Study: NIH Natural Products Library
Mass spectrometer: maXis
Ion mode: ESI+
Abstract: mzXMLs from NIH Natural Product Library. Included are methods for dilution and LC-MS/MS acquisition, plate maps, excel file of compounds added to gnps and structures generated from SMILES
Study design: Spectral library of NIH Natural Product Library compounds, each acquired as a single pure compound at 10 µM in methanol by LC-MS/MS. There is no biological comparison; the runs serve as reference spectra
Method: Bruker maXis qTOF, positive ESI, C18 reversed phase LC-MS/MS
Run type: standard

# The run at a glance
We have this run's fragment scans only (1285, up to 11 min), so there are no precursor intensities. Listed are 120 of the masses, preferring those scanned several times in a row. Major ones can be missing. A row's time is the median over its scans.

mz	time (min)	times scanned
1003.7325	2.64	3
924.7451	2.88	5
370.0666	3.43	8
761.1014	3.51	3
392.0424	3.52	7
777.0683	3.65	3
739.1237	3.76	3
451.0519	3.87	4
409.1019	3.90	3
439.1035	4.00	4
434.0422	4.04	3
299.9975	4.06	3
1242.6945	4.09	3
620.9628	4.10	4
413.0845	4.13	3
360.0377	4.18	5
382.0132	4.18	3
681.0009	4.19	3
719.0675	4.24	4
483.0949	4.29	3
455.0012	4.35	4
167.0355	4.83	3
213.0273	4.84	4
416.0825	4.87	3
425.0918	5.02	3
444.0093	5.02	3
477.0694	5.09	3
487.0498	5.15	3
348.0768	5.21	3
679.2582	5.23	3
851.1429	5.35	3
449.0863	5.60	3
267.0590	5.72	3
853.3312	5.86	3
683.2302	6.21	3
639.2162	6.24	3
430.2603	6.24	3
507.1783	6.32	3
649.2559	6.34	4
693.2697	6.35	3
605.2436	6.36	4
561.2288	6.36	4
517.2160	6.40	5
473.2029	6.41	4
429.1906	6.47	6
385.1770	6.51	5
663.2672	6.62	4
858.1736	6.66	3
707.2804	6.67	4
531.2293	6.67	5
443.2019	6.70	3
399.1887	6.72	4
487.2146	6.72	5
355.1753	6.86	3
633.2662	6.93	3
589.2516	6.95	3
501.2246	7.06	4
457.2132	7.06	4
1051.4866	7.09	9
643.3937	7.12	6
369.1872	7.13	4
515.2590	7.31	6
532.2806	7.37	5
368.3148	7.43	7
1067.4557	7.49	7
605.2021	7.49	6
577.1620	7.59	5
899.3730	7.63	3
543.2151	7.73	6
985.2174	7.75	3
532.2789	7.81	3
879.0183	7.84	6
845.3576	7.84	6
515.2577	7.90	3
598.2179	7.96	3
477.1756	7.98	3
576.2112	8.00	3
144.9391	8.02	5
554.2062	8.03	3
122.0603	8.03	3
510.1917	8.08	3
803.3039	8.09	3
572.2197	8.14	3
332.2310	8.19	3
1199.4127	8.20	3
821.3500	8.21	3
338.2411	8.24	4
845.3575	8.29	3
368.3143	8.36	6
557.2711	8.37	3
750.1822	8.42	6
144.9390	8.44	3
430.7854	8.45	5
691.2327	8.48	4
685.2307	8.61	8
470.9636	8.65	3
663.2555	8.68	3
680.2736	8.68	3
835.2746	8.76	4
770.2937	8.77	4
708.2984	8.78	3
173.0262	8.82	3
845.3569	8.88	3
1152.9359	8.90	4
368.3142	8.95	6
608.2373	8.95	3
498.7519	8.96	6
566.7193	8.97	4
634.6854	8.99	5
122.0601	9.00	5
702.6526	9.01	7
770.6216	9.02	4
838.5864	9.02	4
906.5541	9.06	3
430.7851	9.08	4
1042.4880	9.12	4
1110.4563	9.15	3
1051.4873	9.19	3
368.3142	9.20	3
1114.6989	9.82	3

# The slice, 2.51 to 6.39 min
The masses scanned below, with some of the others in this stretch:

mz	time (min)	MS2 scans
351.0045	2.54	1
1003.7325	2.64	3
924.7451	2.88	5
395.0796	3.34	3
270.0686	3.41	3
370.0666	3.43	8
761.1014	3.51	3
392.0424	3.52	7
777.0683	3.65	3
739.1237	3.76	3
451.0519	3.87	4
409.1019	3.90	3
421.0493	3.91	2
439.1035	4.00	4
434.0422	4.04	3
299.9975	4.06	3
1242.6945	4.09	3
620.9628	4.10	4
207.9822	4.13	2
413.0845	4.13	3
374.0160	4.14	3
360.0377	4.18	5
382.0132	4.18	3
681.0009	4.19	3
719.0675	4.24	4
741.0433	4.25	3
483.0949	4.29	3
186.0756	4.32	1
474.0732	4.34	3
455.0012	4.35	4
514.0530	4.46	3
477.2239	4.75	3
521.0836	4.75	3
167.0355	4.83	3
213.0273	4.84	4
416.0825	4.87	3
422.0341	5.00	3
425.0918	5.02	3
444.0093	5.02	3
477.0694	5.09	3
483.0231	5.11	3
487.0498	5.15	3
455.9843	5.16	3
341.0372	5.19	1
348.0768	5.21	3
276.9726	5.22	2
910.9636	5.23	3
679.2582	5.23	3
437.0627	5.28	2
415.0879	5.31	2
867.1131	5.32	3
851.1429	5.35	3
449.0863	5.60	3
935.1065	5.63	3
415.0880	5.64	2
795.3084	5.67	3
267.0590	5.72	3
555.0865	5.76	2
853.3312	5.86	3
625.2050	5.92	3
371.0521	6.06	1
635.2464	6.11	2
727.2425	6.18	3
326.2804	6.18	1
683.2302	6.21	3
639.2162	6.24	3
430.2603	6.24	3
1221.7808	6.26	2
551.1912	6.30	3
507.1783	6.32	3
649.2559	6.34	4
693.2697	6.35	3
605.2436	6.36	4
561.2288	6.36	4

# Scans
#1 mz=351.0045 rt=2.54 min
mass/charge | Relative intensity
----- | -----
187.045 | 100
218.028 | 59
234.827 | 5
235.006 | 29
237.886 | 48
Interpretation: Best ion formula, uncertain: C11H16N2O3PS3+. Confidence 0.78.

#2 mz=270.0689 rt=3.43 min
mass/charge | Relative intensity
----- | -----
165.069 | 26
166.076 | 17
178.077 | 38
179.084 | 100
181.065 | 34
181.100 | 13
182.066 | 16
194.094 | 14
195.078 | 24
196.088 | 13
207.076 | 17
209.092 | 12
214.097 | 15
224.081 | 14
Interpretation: Fragments: 181.100 C14H13+, 181.065 C13H9O+, 179.084 C14H11+, 165.069 C13H9+. Best ion formula, uncertain: C16H13ClNO+. Confidence 0.51.

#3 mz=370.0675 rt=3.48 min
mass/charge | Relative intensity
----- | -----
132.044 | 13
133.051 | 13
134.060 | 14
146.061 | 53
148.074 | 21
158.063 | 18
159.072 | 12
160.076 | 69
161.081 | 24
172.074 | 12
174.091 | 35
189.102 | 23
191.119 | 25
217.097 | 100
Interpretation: Formula candidates: C12H17N3NaO7S+ 0.09. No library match.

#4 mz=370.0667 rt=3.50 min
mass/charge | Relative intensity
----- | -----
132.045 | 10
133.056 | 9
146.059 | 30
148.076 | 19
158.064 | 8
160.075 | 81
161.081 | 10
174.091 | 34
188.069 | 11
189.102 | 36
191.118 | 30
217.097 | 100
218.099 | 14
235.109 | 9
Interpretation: Formula candidates: C15H17FN3O3S2+ 0.83; C14H16N3O7S+ 0.09; C12H17N3NaO7S+ 0.08. Top candidate: [M+H]+ of C15H16FN3O3S2. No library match.

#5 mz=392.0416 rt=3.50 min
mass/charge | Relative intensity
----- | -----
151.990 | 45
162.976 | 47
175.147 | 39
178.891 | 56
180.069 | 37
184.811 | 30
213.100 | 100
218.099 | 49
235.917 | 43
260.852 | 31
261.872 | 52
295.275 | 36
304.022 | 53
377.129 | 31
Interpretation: Formula candidates: C17H19BrN3OS+ 0.41. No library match.

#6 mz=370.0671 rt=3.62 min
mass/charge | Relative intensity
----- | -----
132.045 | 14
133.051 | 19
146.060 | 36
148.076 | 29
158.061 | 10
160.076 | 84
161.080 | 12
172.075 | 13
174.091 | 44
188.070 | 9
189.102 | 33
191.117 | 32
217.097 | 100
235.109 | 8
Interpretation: Formula candidates: C14H16N3O7S+ 0.08. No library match.

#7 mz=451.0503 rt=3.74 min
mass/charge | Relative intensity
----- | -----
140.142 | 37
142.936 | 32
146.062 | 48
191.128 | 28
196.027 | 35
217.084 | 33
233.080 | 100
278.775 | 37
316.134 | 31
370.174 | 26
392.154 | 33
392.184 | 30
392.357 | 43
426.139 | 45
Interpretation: Best ion formula, uncertain: C17H22Cl3N4O2S+. Some main peaks are unassigned, so the spectrum may be mixed.

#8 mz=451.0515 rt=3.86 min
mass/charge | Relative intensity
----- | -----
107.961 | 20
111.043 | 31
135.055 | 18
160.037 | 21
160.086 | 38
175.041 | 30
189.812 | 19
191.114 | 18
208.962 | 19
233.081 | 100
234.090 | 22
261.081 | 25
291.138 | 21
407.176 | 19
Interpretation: Likely CCC(=O)NC(NC(=S)N1CC2CC(C1)c1cccc(=O)n1C2)C(Cl)(Cl)Cl (C17H21Cl3N4O2S, [M+H]+). Confidence 0.71.
Structure candidates for C17H21Cl3N4O2S [M+H]+, most likely first:
- CCC(=O)NC(NC(=S)N1CC2CC(C1)c1cccc(=O)n1C2)C(Cl)(Cl)Cl: 0.71
- something else: 0.29

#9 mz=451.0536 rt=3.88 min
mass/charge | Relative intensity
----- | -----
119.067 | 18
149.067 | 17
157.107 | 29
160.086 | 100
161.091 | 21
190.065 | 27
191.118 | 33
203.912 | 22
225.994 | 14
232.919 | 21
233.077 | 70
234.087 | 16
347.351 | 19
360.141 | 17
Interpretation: Tentatively CCC(=O)NC(NC(=S)N1CC2CC(C1)c1cccc(=O)n1C2)C(Cl)(Cl)Cl (C17H21Cl3N4O2S, [M+H]+). A better scan would help confirm this. Confidence 0.64.
Structure candidates for C17H21Cl3N4O2S [M+H]+, most likely first:
- CCC(=O)NC(NC(=S)N1CC2CC(C1)c1cccc(=O)n1C2)C(Cl)(Cl)Cl: 0.64
- something else: 0.36

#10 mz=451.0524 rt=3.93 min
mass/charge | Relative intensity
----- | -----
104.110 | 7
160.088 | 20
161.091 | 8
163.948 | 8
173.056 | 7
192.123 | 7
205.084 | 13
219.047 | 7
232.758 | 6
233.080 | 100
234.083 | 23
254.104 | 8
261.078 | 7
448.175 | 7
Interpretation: Likely CCC(=O)NC(NC(=S)N1CC2CC(C1)c1cccc(=O)n1C2)C(Cl)(Cl)Cl (C17H21Cl3N4O2S, [M+H]+). Confidence 0.70.
Structure candidates for C17H21Cl3N4O2S [M+H]+, most likely first:
- CCC(=O)NC(NC(=S)N1CC2CC(C1)c1cccc(=O)n1C2)C(Cl)(Cl)Cl: 0.70
- something else: 0.30

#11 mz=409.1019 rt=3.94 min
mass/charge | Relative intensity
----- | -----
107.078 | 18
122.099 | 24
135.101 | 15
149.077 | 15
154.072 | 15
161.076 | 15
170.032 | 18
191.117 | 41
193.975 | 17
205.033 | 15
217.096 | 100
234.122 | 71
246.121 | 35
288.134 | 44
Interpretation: Small ions: 135.101 C6H15O3+. No formula scored well. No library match.

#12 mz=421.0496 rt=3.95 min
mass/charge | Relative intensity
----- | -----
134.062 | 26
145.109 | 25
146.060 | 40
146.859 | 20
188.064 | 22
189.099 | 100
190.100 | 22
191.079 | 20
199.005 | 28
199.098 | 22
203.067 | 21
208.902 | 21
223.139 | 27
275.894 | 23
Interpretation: Formula candidates: C9H19N4O11P2+ 0.19. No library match.

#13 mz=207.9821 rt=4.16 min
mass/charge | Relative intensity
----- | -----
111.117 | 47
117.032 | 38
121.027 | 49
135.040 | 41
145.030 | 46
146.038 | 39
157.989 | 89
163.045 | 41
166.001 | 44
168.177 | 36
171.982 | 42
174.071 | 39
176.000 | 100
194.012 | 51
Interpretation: No formula scored well. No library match.

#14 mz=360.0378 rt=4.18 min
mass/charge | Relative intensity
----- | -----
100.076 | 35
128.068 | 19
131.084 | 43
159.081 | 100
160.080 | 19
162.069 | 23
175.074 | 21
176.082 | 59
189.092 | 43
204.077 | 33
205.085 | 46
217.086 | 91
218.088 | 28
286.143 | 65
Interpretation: No formula scored well. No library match.

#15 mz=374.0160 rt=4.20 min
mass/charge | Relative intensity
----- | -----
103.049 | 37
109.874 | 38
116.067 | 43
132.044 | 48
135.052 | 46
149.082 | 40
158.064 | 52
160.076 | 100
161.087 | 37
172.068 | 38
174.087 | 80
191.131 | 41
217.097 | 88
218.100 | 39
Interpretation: Small ions: 103.049 C3H7N2O2+. No formula scored well. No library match.

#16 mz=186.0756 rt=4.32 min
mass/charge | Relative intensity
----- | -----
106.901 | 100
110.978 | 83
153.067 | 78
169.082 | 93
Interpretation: Best ion formula, uncertain: C8H12NO4+. Some main peaks are unassigned, so the spectrum may be mixed.

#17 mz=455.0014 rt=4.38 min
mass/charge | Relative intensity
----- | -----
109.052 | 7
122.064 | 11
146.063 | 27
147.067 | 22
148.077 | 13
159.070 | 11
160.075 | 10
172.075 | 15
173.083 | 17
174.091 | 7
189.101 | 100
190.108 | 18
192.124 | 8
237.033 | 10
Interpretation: No formula scored well. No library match.

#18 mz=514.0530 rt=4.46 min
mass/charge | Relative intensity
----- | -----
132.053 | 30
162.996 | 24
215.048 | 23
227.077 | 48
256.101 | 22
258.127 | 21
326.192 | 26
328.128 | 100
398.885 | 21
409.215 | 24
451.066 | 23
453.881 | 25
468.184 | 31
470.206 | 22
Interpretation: Best ion formula, uncertain: C25H22BrKN3O2+. This ion alone may not settle the call.

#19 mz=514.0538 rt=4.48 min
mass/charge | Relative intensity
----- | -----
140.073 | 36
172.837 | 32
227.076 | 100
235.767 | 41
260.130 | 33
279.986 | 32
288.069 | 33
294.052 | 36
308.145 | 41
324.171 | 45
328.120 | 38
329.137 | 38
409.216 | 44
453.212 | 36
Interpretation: Best ion formula, uncertain: C25H22BrKN3O2+. This ion alone may not settle the call.

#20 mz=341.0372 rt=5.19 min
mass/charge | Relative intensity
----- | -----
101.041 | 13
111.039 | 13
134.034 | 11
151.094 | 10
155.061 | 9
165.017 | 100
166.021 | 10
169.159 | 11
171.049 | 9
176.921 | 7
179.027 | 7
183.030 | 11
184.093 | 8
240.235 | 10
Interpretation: Formula candidates: C12H13N4O4S2+ 0.14. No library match.

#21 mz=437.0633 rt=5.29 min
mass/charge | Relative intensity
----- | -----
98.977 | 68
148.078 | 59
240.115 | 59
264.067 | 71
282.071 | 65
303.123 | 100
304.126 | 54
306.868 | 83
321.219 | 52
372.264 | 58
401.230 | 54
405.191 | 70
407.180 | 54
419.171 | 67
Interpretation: The ion is C14H13ClF6N6Na+. This ion alone may not settle the call.

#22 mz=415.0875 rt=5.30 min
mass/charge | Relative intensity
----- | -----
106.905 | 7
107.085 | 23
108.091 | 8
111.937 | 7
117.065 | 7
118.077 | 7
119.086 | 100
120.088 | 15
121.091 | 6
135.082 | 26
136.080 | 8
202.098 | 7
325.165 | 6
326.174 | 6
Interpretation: C14H13ClF6N6, seen as [M+H]+; assigned to Vorasidenib, CC(Nc1nc(NC(C)C(F)(F)F)nc(-c2cccc(Cl)n2)n1)C(F)(F)F. Confidence 1.00.
Structure candidates for C14H13ClF6N6 [M+H]+, most likely first:
- Vorasidenib, CC(Nc1nc(NC(C)C(F)(F)F)nc(-c2cccc(Cl)n2)n1)C(F)(F)F: 1.00
- something else: 0.00

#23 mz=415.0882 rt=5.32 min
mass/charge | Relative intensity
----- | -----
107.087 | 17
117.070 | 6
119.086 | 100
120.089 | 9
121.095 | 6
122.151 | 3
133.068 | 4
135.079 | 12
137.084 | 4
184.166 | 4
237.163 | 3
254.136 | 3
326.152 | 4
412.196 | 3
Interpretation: Tentatively Vorasidenib, CC(Nc1nc(NC(C)C(F)(F)F)nc(-c2cccc(Cl)n2)n1)C(F)(F)F (C14H13ClF6N6, [M+H]+). Confidence 0.58.
Structure candidates for C14H13ClF6N6 [M+H]+, most likely first:
- Vorasidenib, CC(Nc1nc(NC(C)C(F)(F)F)nc(-c2cccc(Cl)n2)n1)C(F)(F)F: 0.58
- something else: 0.42

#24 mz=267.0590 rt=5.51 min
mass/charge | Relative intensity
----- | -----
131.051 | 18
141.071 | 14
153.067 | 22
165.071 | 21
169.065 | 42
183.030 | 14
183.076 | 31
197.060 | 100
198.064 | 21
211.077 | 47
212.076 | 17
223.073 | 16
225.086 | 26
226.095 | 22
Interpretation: No formula scored well. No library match.

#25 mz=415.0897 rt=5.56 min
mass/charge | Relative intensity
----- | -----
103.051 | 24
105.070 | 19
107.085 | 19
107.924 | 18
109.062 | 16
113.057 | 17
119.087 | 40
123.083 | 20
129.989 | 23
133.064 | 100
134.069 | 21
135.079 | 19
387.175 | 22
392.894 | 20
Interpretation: Ion C14H14ClF6N6+, likely [M+H]+ of C14H13ClF6N6; structure open. A better scan would help confirm this. Confidence 0.72.
Structure candidates for C14H13ClF6N6 [M+H]+, most likely first:
- Vorasidenib, CC(Nc1nc(NC(C)C(F)(F)F)nc(-c2cccc(Cl)n2)n1)C(F)(F)F: 0.42
- something else: 0.58

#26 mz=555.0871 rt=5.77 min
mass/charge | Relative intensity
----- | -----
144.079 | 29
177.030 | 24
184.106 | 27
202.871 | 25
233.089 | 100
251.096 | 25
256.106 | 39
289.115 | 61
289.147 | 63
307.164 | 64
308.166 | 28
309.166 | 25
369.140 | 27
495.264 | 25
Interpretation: Formula candidates: C15H26N4NaO13P2+ 0.60. Top candidate: [M+Na]+ of C15H26N4O13P2. Under C15H26N4NaO13P2+: peaks explained: 309.166 C12H25N2O7+, 184.106 C6H15N3NaO2+. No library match.

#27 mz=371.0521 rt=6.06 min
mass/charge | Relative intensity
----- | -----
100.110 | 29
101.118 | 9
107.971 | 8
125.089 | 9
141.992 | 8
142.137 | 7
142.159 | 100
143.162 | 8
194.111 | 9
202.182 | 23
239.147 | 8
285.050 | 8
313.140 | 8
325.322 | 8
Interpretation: Small ions: 142.159 C9H20N+. No formula scored well. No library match.

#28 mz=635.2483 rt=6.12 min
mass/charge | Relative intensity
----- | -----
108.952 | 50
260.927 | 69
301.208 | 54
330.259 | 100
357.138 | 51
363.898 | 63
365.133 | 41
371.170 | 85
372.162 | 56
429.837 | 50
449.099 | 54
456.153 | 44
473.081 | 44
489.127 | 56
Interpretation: No formula scored well. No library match.

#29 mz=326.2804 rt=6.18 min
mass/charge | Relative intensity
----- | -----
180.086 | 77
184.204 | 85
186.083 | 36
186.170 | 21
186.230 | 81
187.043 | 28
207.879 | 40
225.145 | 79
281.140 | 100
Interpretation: Best ion formula, uncertain: C21H37NNa+. This ion alone may not settle the call.

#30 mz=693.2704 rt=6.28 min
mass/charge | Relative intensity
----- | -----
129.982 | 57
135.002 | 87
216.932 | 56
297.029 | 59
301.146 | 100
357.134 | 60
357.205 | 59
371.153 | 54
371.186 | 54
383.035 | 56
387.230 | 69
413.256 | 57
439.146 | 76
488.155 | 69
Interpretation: No formula scored well. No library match.

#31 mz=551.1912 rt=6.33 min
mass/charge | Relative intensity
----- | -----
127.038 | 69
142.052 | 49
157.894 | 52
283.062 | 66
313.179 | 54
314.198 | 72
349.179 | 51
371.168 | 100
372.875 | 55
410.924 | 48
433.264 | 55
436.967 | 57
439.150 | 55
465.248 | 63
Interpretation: Formula candidates: C25H38NaO8P2+ 0.16. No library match.

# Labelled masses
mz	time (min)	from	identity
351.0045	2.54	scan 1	tentatively C11H16N2O3PS3+
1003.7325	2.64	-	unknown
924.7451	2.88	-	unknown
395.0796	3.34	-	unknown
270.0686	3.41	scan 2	tentatively C16H13ClNO+
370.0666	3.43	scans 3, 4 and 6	unknown
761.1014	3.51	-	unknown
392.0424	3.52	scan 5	unknown
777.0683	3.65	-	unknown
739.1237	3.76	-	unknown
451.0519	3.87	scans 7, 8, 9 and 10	likely CCC(=O)NC(NC(=S)N1CC2CC(C1)c1cccc(=O)n1C2)C(Cl)(Cl)Cl, C17H21Cl3N4O2S [M+H]+
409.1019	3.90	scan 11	unknown
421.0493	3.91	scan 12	unknown
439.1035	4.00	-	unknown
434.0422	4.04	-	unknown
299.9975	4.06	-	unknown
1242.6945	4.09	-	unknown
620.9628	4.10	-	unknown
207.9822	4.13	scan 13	unknown
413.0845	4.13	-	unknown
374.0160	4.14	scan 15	unknown
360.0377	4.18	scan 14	unknown
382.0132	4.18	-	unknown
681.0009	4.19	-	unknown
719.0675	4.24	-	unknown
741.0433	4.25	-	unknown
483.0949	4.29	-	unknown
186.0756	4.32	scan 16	tentatively C8H12NO4+ (the spectrum may be mixed)
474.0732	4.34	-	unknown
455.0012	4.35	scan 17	unknown
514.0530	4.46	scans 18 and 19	tentatively C25H22BrKN3O2+
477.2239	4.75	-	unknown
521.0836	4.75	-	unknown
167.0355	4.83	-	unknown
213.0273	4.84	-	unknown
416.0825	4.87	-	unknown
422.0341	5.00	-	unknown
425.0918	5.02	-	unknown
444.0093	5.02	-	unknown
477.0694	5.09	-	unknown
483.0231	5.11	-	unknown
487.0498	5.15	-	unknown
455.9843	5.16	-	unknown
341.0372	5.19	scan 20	unknown
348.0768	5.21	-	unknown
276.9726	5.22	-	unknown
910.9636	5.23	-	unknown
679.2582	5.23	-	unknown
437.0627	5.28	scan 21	probably C14H13ClF6N6Na+
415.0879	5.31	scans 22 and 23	Vorasidenib, C14H13ClF6N6 [M+H]+
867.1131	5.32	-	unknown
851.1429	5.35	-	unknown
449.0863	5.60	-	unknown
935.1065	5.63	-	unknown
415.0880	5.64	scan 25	probably C14H13ClF6N6 [M+H]+
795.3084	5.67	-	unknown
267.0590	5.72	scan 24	unknown
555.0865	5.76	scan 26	unknown
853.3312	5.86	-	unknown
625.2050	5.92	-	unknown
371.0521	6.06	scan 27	unknown
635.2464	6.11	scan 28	unknown
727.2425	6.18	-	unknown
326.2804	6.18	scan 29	tentatively C21H37NNa+
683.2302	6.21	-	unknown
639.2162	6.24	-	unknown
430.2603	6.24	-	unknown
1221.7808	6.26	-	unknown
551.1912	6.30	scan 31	unknown
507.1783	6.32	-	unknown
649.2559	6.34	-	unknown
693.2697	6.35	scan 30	unknown
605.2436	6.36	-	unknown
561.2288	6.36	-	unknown